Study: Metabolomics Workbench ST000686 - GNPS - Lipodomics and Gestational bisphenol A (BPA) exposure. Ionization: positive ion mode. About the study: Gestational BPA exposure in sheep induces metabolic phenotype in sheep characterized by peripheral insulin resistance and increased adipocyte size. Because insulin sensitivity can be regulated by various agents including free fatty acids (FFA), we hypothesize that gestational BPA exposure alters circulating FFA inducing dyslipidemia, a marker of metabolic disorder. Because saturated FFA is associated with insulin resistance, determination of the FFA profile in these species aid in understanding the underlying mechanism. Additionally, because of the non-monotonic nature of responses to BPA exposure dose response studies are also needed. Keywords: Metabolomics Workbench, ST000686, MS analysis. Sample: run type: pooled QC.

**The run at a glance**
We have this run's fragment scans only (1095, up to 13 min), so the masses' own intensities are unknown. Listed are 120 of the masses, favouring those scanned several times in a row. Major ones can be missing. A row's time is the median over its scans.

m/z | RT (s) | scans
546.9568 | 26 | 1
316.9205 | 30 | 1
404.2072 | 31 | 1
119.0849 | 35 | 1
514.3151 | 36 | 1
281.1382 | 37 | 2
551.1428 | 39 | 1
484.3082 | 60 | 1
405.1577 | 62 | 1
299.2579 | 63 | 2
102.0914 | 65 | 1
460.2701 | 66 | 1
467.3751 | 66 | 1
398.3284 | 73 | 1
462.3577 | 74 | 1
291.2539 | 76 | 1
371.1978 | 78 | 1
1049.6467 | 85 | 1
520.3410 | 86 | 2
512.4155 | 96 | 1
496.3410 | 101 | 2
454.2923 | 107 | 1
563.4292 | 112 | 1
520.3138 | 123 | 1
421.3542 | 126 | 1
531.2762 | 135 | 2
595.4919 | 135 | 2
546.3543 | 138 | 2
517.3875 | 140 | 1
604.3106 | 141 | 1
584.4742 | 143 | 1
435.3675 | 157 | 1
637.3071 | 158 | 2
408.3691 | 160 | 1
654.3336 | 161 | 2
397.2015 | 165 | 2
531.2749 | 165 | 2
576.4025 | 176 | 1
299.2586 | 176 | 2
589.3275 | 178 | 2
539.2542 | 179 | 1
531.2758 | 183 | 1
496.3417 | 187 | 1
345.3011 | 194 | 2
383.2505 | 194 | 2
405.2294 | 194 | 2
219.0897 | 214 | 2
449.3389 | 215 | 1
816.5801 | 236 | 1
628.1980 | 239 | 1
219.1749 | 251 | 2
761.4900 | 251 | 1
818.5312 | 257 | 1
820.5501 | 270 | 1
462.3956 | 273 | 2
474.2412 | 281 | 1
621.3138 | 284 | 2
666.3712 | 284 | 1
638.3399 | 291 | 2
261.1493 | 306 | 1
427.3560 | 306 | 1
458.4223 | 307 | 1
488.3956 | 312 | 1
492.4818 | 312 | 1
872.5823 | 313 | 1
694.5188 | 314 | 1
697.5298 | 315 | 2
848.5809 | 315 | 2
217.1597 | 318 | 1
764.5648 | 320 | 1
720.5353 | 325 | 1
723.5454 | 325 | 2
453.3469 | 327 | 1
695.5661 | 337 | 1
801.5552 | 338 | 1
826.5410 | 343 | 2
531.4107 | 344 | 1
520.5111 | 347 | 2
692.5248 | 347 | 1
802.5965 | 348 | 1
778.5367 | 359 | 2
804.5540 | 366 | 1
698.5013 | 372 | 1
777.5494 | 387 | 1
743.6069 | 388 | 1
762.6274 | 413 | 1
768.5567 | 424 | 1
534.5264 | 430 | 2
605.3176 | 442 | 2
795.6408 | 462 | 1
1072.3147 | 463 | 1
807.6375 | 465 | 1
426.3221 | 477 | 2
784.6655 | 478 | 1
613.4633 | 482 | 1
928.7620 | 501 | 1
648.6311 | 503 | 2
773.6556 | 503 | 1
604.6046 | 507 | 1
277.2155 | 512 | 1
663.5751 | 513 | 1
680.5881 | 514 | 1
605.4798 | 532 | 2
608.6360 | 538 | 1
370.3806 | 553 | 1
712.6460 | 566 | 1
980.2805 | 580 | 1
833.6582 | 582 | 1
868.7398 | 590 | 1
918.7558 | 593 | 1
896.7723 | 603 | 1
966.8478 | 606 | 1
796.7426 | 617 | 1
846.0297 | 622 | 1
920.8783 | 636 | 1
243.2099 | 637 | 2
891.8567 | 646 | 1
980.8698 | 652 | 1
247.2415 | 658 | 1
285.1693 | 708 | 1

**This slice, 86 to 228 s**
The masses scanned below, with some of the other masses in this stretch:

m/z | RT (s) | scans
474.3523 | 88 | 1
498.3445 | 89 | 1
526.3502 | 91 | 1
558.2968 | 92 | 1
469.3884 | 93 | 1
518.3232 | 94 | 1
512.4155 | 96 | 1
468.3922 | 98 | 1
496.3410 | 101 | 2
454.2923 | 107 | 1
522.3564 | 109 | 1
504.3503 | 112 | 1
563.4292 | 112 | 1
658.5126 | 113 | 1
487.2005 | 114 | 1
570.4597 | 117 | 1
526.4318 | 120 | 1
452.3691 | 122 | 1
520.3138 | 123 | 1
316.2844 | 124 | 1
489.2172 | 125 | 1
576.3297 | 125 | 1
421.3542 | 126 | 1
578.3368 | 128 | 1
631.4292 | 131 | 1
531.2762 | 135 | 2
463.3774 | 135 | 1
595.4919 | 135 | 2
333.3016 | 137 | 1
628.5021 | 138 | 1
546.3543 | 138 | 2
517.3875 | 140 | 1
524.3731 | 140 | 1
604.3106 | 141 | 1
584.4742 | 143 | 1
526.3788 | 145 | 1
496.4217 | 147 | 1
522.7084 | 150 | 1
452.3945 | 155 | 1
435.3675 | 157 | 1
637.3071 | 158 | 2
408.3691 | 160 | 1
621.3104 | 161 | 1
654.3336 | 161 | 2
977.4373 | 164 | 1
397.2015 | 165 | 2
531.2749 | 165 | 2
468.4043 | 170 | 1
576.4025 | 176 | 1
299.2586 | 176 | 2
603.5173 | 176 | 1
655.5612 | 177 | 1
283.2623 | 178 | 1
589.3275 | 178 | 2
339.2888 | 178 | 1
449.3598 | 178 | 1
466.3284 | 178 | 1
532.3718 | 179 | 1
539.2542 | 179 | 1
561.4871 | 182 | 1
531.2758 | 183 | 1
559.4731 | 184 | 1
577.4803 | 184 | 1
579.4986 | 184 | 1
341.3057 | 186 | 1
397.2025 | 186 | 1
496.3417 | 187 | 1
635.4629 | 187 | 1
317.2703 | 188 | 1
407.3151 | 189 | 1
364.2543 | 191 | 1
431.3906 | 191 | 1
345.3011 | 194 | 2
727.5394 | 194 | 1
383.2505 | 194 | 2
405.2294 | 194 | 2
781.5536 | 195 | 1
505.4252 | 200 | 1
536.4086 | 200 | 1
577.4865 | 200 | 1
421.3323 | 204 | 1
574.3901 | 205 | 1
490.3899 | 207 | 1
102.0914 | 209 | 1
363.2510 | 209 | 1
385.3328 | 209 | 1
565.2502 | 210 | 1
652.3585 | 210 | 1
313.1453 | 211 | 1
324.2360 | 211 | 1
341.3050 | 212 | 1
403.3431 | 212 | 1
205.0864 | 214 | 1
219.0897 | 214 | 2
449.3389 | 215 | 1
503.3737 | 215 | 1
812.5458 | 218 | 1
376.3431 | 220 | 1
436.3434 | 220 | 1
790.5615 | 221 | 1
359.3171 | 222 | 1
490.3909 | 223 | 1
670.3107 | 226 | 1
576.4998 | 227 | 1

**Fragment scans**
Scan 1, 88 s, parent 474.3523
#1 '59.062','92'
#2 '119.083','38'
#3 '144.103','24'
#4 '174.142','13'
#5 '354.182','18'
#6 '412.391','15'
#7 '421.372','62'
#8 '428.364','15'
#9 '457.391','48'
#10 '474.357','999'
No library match. No confident formula.

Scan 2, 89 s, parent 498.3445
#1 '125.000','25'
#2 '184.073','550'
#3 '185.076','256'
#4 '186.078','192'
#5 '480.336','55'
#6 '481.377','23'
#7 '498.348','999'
Ion formula probably C24H51NO7P+. The selected precursor is its M+2 isotope peak.

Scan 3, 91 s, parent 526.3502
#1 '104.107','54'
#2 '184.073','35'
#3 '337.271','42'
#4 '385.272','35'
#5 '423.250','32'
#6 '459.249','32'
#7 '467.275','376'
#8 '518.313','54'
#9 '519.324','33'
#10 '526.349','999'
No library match. No confident formula. Neutral losses: C3H9N to 467.275. Fragments with one fitting formula: 104.107 C5H14NO+.

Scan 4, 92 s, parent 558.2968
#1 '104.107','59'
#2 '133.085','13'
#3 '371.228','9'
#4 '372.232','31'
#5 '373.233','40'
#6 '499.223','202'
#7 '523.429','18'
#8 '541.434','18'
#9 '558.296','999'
Tentatively the lipid LPC 18:2 (C26H50NO7P, [M+K]+). This ion alone may not settle the call.
Assigned peaks:
  m/z 104.107 C5H14NO+
  m/z 499.223 C23H41KO7P+ loss of C3H9N
  m/z 558.296 C26H50KNO7P+ (precursor)

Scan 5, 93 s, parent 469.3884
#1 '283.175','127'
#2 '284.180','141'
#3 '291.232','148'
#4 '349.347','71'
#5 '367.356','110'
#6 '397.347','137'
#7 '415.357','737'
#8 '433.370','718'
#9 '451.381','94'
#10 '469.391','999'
Ion formula probably C28H53O5+. This scan alone may not settle the call.
Assigned peaks:
  m/z 349.347 C24H45O+
  m/z 367.356 C24H47O2+
  m/z 397.347 C28H45O+
  m/z 415.357 C28H47O2+ loss of 3 H2O
  m/z 433.370 C28H49O3+ loss of 2 H2O
  m/z 469.391 C28H53O5+ (precursor)

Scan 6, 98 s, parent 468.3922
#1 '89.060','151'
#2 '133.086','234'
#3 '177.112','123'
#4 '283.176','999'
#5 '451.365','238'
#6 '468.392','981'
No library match. No confident formula. Neutral losses: NH3 to 451.365. Fragments with one fitting formula: 133.086 C6H13O3+, 89.060 C4H9O2+. Possible markers: 133.086 (polyethylene glycol unit), 89.060 (polyethylene glycol unit).

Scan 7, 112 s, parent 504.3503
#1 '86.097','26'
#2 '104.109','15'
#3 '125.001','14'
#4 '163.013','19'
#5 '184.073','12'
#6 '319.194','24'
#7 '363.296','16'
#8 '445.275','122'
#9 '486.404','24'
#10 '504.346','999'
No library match. No confident formula. Neutral losses: C3H9N to 445.275. Fragments with one fitting formula: 86.097 C5H12N+.

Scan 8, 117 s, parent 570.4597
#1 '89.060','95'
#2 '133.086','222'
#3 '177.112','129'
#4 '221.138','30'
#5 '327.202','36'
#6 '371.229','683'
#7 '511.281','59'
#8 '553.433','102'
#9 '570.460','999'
Likely formula C29H60O9 ([M+NH4]+, ion C29H64NO9+).

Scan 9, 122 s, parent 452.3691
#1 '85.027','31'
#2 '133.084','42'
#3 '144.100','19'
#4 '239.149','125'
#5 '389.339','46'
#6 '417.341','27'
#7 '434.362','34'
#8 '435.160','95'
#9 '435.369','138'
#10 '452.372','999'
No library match. No confident formula. Fragments with one fitting formula: 85.027 C4H5O2+.

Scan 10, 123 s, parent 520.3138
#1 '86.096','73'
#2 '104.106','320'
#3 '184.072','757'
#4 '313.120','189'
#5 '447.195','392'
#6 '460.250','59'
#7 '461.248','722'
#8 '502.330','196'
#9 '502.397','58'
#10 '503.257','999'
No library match. No confident formula. Fragments with one fitting formula: 104.106 C5H14NO+, 86.096 C5H12N+. Possible markers: 104.106 (choline).

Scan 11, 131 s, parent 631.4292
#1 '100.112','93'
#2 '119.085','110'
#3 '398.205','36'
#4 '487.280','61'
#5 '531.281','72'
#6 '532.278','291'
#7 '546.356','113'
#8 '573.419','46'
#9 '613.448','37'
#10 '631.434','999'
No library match. No confident formula. Fragments with one fitting formula: 119.085 C9H11+, 100.112 C6H14N+.

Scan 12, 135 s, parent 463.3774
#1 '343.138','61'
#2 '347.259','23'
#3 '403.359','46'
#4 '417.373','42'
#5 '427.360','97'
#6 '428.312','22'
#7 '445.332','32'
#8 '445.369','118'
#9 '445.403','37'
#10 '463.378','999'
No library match. No confident formula.

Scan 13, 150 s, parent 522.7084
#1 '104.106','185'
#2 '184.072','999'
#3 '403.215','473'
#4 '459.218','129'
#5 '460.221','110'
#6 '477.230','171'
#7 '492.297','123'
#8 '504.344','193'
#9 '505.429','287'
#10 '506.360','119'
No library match. No confident formula. Fragments with one fitting formula: 104.106 C5H14NO+. Possible markers: 104.106 (choline).

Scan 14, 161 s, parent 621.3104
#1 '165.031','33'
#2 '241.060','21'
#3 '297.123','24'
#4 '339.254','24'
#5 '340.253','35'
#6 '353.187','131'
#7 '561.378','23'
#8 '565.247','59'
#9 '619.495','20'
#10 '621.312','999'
Ion formula probably C33H51O7P2+.
Assigned peaks:
  m/z 165.031 C5H10O4P+
  m/z 339.254 C20H35O4+
  m/z 353.187 C19H30O4P+
  m/z 565.247 C29H43O7P2+ loss of C4H8
  m/z 621.312 C33H51O7P2+ (precursor)
Chance of each structure for C33H50O7P2 [M+H]+:
  CC(C)(C)c1ccc(OP2(=O)OCC3(CO2)COP(=O)(c2ccc(C(C)(C)C)cc2C(C)(C)C)OC3)c(C(C)(C)C)c1 (in silico), p=0.14
  something else, p=0.86

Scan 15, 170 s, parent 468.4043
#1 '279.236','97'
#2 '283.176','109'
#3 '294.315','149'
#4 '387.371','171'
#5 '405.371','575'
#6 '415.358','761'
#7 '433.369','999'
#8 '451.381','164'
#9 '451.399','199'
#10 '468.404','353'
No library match. Ranked ion formulas (unconfirmed): C28H54NO4+, score 0.74. Under C28H54NO4+: fragment formulas: 433.369 C28H49O3+, 415.358 C28H47O2+, 405.371 C27H49O2+, 294.315 C20H40N+.

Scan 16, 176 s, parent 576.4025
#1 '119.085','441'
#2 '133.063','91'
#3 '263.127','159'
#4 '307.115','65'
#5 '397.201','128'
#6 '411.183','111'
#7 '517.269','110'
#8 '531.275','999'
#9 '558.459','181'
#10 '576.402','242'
Ion formula probably C30H59NO7P+.

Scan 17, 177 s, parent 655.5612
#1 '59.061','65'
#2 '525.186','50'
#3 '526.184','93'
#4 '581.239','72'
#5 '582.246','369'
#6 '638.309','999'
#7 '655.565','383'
Ion formula probably C38H75N2O6+. This ion alone may not settle the call. Some main peaks are unassigned, so the spectrum may be mixed.

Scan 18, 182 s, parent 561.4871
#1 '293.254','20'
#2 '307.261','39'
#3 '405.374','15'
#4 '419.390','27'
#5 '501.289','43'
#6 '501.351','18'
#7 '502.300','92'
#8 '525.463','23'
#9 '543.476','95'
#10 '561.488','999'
Ion formula probably C36H65O4+. This scan alone may not settle the call.
Assigned peaks:
  m/z 307.261 C20H35O2+
  m/z 405.374 C27H49O2+
  m/z 419.390 C28H51O2+
  m/z 525.463 C36H61O2+ loss of 2 H2O
  m/z 543.476 C36H63O3+ loss of H2O
  m/z 561.488 C36H65O4+ (precursor)

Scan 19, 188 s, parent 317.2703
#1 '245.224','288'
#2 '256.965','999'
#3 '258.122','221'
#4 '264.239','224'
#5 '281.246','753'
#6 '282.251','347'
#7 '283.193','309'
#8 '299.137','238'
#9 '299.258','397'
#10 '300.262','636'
Ion formula probably C18H37O4+.

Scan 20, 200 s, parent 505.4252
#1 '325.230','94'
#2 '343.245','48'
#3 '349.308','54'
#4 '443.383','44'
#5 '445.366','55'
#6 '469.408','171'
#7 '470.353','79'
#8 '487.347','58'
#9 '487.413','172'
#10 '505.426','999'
Ion formula probably C32H57O4+.

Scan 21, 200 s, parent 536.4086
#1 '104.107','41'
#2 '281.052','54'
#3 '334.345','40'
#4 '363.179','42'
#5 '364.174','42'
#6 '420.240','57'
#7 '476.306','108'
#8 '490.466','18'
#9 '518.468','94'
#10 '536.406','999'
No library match. No confident formula. Fragments with one fitting formula: 104.107 C5H14NO+. Possible markers: 104.107 (choline).

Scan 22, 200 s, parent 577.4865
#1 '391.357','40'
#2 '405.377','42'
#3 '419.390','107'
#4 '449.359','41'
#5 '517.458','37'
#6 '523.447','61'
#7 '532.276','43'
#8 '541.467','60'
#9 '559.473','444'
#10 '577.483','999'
Ion formula probably C36H65O5+.
Assigned peaks:
  m/z 391.357 C26H47O2+
  m/z 419.390 C28H51O2+
  m/z 517.458 C34H61O3+ loss of C2H4O2
  m/z 523.447 C36H59O2+ loss of 3 H2O
  m/z 559.473 C36H63O4+ loss of H2O
  m/z 577.483 C36H65O5+ (precursor)

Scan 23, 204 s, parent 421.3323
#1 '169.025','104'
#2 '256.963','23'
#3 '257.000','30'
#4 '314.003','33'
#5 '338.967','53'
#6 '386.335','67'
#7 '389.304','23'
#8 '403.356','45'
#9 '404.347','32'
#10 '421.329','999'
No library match. No confident formula. Neutral losses: CH4O to 389.304.

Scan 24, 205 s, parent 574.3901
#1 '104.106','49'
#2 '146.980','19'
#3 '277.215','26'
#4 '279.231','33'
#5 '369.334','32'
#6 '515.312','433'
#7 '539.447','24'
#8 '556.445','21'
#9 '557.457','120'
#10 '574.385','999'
Likely formula C28H58NO7P ([M+Na]+, ion C28H58NNaO7P+). Likely class: Glycerophospholipids.
Assigned peaks:
  m/z 104.106 C5H14NO+
  m/z 277.215 C18H29O2+
  m/z 279.231 C18H31O2+
  m/z 369.334 C23H45O3+
  m/z 515.312 C25H49NaO7P+ loss of C3H9N
  m/z 574.385 C28H58NNaO7P+ (precursor)

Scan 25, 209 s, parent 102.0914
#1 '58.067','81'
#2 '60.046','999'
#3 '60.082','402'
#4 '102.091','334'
Ion formula probably C5H12NO+.

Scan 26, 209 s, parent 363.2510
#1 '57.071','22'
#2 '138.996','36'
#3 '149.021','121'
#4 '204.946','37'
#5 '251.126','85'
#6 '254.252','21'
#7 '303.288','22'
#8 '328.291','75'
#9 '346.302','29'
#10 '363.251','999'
Ion formula probably C20H36NaO4+.

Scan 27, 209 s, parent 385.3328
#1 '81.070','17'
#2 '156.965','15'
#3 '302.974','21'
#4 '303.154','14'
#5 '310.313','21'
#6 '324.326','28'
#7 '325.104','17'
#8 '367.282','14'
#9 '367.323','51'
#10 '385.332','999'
Ion formula probably C23H45O4+. This ion alone may not settle the call.

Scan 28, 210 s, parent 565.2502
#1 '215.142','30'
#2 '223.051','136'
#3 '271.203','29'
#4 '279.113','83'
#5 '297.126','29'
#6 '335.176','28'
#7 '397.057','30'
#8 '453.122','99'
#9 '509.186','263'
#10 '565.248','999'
Ion formula probably C29H43O7P2+.
Assigned peaks:
  m/z 215.142 C15H19O+
  m/z 223.051 C11H12O3P+
  m/z 397.057 C17H19O7P2+
  m/z 453.122 C21H27O7P2+
  m/z 509.186 C25H35O7P2+ loss of C4H8
  m/z 565.248 C29H43O7P2+ (precursor)

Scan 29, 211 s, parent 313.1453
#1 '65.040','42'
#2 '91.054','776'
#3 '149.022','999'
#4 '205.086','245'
Likely Benzyl butyl phthalate, CCCCOC(=O)c1ccccc1C(=O)OCc1ccccc1 or a close isomer (C19H20O4, [M+H]+). Likely class: Benzene and substituted derivatives.
Assigned peaks:
  m/z 91.054 C7H7+
  m/z 149.022 C8H5O3+
  m/z 205.086 C12H13O3+

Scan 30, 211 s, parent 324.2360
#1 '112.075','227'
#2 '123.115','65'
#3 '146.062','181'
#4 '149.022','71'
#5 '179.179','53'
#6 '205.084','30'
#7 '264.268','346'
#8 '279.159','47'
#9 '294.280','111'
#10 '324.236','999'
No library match. Ranked ion formulas (unconfirmed): C19H34NOS+, score 0.66. The first would be C19H33NOS as [M+H]+. Under C19H34NOS+: fragment formulas: 264.268 C18H34N+, 179.179 C13H23+, 146.062 C6H12NOS+, 112.075 C6H10NO+.

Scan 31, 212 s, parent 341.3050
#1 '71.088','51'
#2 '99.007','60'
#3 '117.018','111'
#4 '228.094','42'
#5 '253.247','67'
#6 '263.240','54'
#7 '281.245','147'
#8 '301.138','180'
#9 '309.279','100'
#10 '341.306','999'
Ion formula probably C21H41O3+.

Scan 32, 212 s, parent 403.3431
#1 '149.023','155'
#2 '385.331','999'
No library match. Ranked ion formulas (unconfirmed): C23H47O5+, score 0.85; C24H43N4O+, score 0.14. The first would be C23H46O5 as [M+H]+. Neutral losses: H2O to 385.331.

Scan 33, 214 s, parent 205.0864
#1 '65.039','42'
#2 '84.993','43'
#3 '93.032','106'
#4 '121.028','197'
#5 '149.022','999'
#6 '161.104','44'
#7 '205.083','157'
Likely Monobutyl phthalate, CCCCOC(=O)c1ccccc1C(=O)O or a close isomer (C12H14O4, [M+H-H2O]+). Likely class: Benzene and substituted derivatives.
Assigned peaks:
  m/z 65.039 C5H5+
  m/z 121.028 C7H5O2+ loss of C5H8O
  m/z 149.022 C8H5O3+ loss of C4H8
  m/z 205.083 C12H13O3+ (precursor)
Chance of each structure for C12H14O4 [M+H-H2O]+:
  Monobutyl phthalate, CCCCOC(=O)c1ccccc1C(=O)O, p=0.40
  something else, p=0.60

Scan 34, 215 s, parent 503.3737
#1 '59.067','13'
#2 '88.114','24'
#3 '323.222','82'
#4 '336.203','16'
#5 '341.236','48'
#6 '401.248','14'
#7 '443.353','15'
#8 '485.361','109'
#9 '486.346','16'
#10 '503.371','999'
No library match. No confident formula. Neutral losses: NH3 to 486.346, H2O to 485.361.

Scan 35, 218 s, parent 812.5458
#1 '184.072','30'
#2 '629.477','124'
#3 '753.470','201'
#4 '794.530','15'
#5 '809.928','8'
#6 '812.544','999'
Ion formula probably C42H80NNaO10P+. This ion alone may not settle the call.
Assigned peaks:
  m/z 753.470 C39H71NaO10P+ loss of C3H9N
  m/z 794.530 C42H78NNaO9P+ loss of H2O
  m/z 812.544 C42H80NNaO10P+ (precursor)

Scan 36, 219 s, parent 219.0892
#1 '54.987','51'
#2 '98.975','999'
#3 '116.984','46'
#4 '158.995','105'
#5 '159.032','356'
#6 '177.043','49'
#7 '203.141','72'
Likely metal adduct ion.

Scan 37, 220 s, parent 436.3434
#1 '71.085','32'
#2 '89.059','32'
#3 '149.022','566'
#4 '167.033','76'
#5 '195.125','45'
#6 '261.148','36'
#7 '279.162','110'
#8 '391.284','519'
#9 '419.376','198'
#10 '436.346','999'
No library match. No confident formula. Neutral losses: C2H7N to 391.284. Fragments with one fitting formula: 71.085 C5H11+.

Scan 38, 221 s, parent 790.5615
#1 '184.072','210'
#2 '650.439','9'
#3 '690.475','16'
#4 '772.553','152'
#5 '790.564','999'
Ion formula probably C42H81NO10P+. This scan alone may not settle the call.
Assigned peaks:
  m/z 184.072 C5H15NO4P+
  m/z 650.439 C33H65NO9P+
  m/z 790.564 C42H81NO10P+ (precursor)

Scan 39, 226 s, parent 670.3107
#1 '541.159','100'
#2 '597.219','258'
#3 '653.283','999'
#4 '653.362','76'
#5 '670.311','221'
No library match. Ranked ion formulas (unconfirmed): C36H43F3N3O6+, score 0.11; C38H44N3O8+, score 0.09. Neutral losses: NH3 to 653.283.

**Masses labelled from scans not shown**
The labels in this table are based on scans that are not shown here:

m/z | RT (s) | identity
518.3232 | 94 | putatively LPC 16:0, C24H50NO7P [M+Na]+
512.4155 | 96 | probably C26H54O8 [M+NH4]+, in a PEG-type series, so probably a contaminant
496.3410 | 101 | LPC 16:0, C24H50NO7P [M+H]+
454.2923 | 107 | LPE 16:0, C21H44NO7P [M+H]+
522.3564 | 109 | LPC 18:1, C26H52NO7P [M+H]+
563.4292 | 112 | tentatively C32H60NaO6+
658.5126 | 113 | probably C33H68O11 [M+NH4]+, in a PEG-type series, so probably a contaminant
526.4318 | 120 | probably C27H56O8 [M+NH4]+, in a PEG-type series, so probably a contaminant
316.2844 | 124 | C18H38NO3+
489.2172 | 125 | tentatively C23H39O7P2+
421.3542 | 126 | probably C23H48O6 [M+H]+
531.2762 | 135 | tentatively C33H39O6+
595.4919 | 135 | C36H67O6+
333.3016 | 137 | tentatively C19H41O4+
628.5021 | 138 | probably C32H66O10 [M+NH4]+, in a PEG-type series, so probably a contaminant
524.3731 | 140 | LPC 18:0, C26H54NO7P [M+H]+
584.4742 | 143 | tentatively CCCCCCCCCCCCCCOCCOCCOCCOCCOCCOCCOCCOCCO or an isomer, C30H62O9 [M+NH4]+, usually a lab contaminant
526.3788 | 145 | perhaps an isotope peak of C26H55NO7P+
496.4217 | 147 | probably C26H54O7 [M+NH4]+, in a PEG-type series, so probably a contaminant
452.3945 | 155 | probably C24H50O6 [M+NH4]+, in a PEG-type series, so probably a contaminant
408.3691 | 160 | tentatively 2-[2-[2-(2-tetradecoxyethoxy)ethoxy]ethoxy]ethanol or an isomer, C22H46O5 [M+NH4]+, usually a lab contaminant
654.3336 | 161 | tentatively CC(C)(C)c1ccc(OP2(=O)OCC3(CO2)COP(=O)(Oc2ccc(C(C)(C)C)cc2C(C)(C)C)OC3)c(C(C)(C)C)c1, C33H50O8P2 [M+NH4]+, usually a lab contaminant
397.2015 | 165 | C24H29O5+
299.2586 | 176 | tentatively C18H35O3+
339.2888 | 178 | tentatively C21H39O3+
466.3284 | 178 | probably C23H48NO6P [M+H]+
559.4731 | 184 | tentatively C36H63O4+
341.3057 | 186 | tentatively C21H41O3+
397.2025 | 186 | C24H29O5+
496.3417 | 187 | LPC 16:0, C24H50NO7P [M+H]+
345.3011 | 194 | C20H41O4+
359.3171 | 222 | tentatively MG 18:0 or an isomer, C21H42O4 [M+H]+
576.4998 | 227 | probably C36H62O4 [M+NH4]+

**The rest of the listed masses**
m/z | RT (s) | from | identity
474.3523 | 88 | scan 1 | unassigned
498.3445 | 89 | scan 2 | perhaps an isotope peak of C24H51NO7P+
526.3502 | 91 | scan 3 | unassigned
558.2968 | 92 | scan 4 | tentatively LPC 18:2, C26H50NO7P [M+K]+
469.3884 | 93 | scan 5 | tentatively C28H53O5+
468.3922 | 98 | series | probably a PEG-type polymer or detergent, one of a series with steps of C2H4O
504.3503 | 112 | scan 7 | unassigned
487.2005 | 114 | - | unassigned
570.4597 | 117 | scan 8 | probably C29H60O9 [M+NH4]+, in a PEG-type series, so probably a contaminant
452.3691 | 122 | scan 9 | unassigned
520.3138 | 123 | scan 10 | unassigned
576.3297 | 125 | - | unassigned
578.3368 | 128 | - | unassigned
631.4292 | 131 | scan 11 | unassigned
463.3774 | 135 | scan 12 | unassigned
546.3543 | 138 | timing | probably [M+Na]+ of the molecule that gives 524.3731 (LPC 18:0)
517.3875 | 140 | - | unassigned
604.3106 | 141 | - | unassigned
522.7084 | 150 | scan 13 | unassigned
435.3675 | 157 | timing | probably [M+H]+ of the molecule that gives 452.3945 (C24H50O6), in a PEG-type series, so probably a contaminant
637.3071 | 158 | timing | probably [M+H]+ of the molecule that gives 654.3336 (C33H50O8P2), usually a lab contaminant
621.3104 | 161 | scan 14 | tentatively C33H51O7P2+
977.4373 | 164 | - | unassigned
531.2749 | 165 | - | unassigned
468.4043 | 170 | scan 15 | unassigned
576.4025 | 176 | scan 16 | tentatively C30H59NO7P+
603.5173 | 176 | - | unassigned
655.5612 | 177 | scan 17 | tentatively C38H75N2O6+ (the spectrum may be mixed)
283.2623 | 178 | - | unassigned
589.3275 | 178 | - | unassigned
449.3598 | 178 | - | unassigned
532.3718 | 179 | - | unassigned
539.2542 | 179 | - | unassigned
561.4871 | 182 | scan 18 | tentatively C36H65O4+
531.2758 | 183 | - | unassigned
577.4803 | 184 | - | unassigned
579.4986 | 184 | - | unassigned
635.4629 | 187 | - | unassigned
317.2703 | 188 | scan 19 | tentatively C18H37O4+
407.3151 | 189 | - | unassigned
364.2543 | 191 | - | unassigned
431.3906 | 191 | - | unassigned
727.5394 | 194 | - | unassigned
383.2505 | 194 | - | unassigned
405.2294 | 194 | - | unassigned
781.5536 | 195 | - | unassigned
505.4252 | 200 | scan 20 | tentatively C32H57O4+
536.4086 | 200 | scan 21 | unassigned
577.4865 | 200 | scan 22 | tentatively C36H65O5+
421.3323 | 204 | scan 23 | unassigned
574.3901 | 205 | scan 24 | probably C28H58NO7P [M+Na]+
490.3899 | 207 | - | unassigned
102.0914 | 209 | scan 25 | tentatively C5H12NO+
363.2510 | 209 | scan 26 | tentatively C20H36NaO4+
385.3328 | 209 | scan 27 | tentatively C23H45O4+
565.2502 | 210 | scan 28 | tentatively C29H43O7P2+
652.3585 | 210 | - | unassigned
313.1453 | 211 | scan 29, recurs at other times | likely Benzyl butyl phthalate or an isomer, C19H20O4 [M+H]+, usually a lab contaminant (perhaps background, or a peak's tail)
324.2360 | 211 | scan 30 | unassigned
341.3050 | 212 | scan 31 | tentatively C21H41O3+
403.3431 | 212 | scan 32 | unassigned
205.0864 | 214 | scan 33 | likely Monobutyl phthalate or an isomer, C12H14O4 [M+H-H2O]+, usually a lab contaminant
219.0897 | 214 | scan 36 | probably a metal adduct ion
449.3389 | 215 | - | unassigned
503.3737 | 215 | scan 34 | unassigned
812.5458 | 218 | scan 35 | tentatively C42H80NNaO10P+
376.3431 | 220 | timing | probably [M+NH4]+ of the molecule that gives 359.3171 (tentatively MG 18:0 or an isomer)
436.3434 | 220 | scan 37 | unassigned
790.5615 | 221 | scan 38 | tentatively C42H81NO10P+
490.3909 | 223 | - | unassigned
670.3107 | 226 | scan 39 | unassigned

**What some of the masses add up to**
- At 140 s, 2 masses probably come from one molecule, LPC 18:0 (C26H54NO7P): 524.3731 [M+H]+ and 546.3543 [M+Na]+.
- At 155 s, 2 masses probably come from one molecule, C24H50O6, in a PEG-type series, so probably a contaminant: 452.3945 [M+NH4]+ and 435.3675 [M+H]+.
- At 161 s, 2 masses probably come from one molecule, tentatively CC(C)(C)c1ccc(OP2(=O)OCC3(CO2)COP(=O)(Oc2ccc(C(C)(C)C)cc2C(C)(C)C)OC3)c(C(C)(C)C)c1 (C33H50O8P2), usually a lab contaminant: 654.3336 [M+NH4]+ and 637.3071 [M+H]+.
- At 222 s, 2 masses probably come from one molecule, tentatively MG 18:0 or an isomer (C21H42O4): 359.3171 [M+H]+ and 376.3431 [M+NH4]+.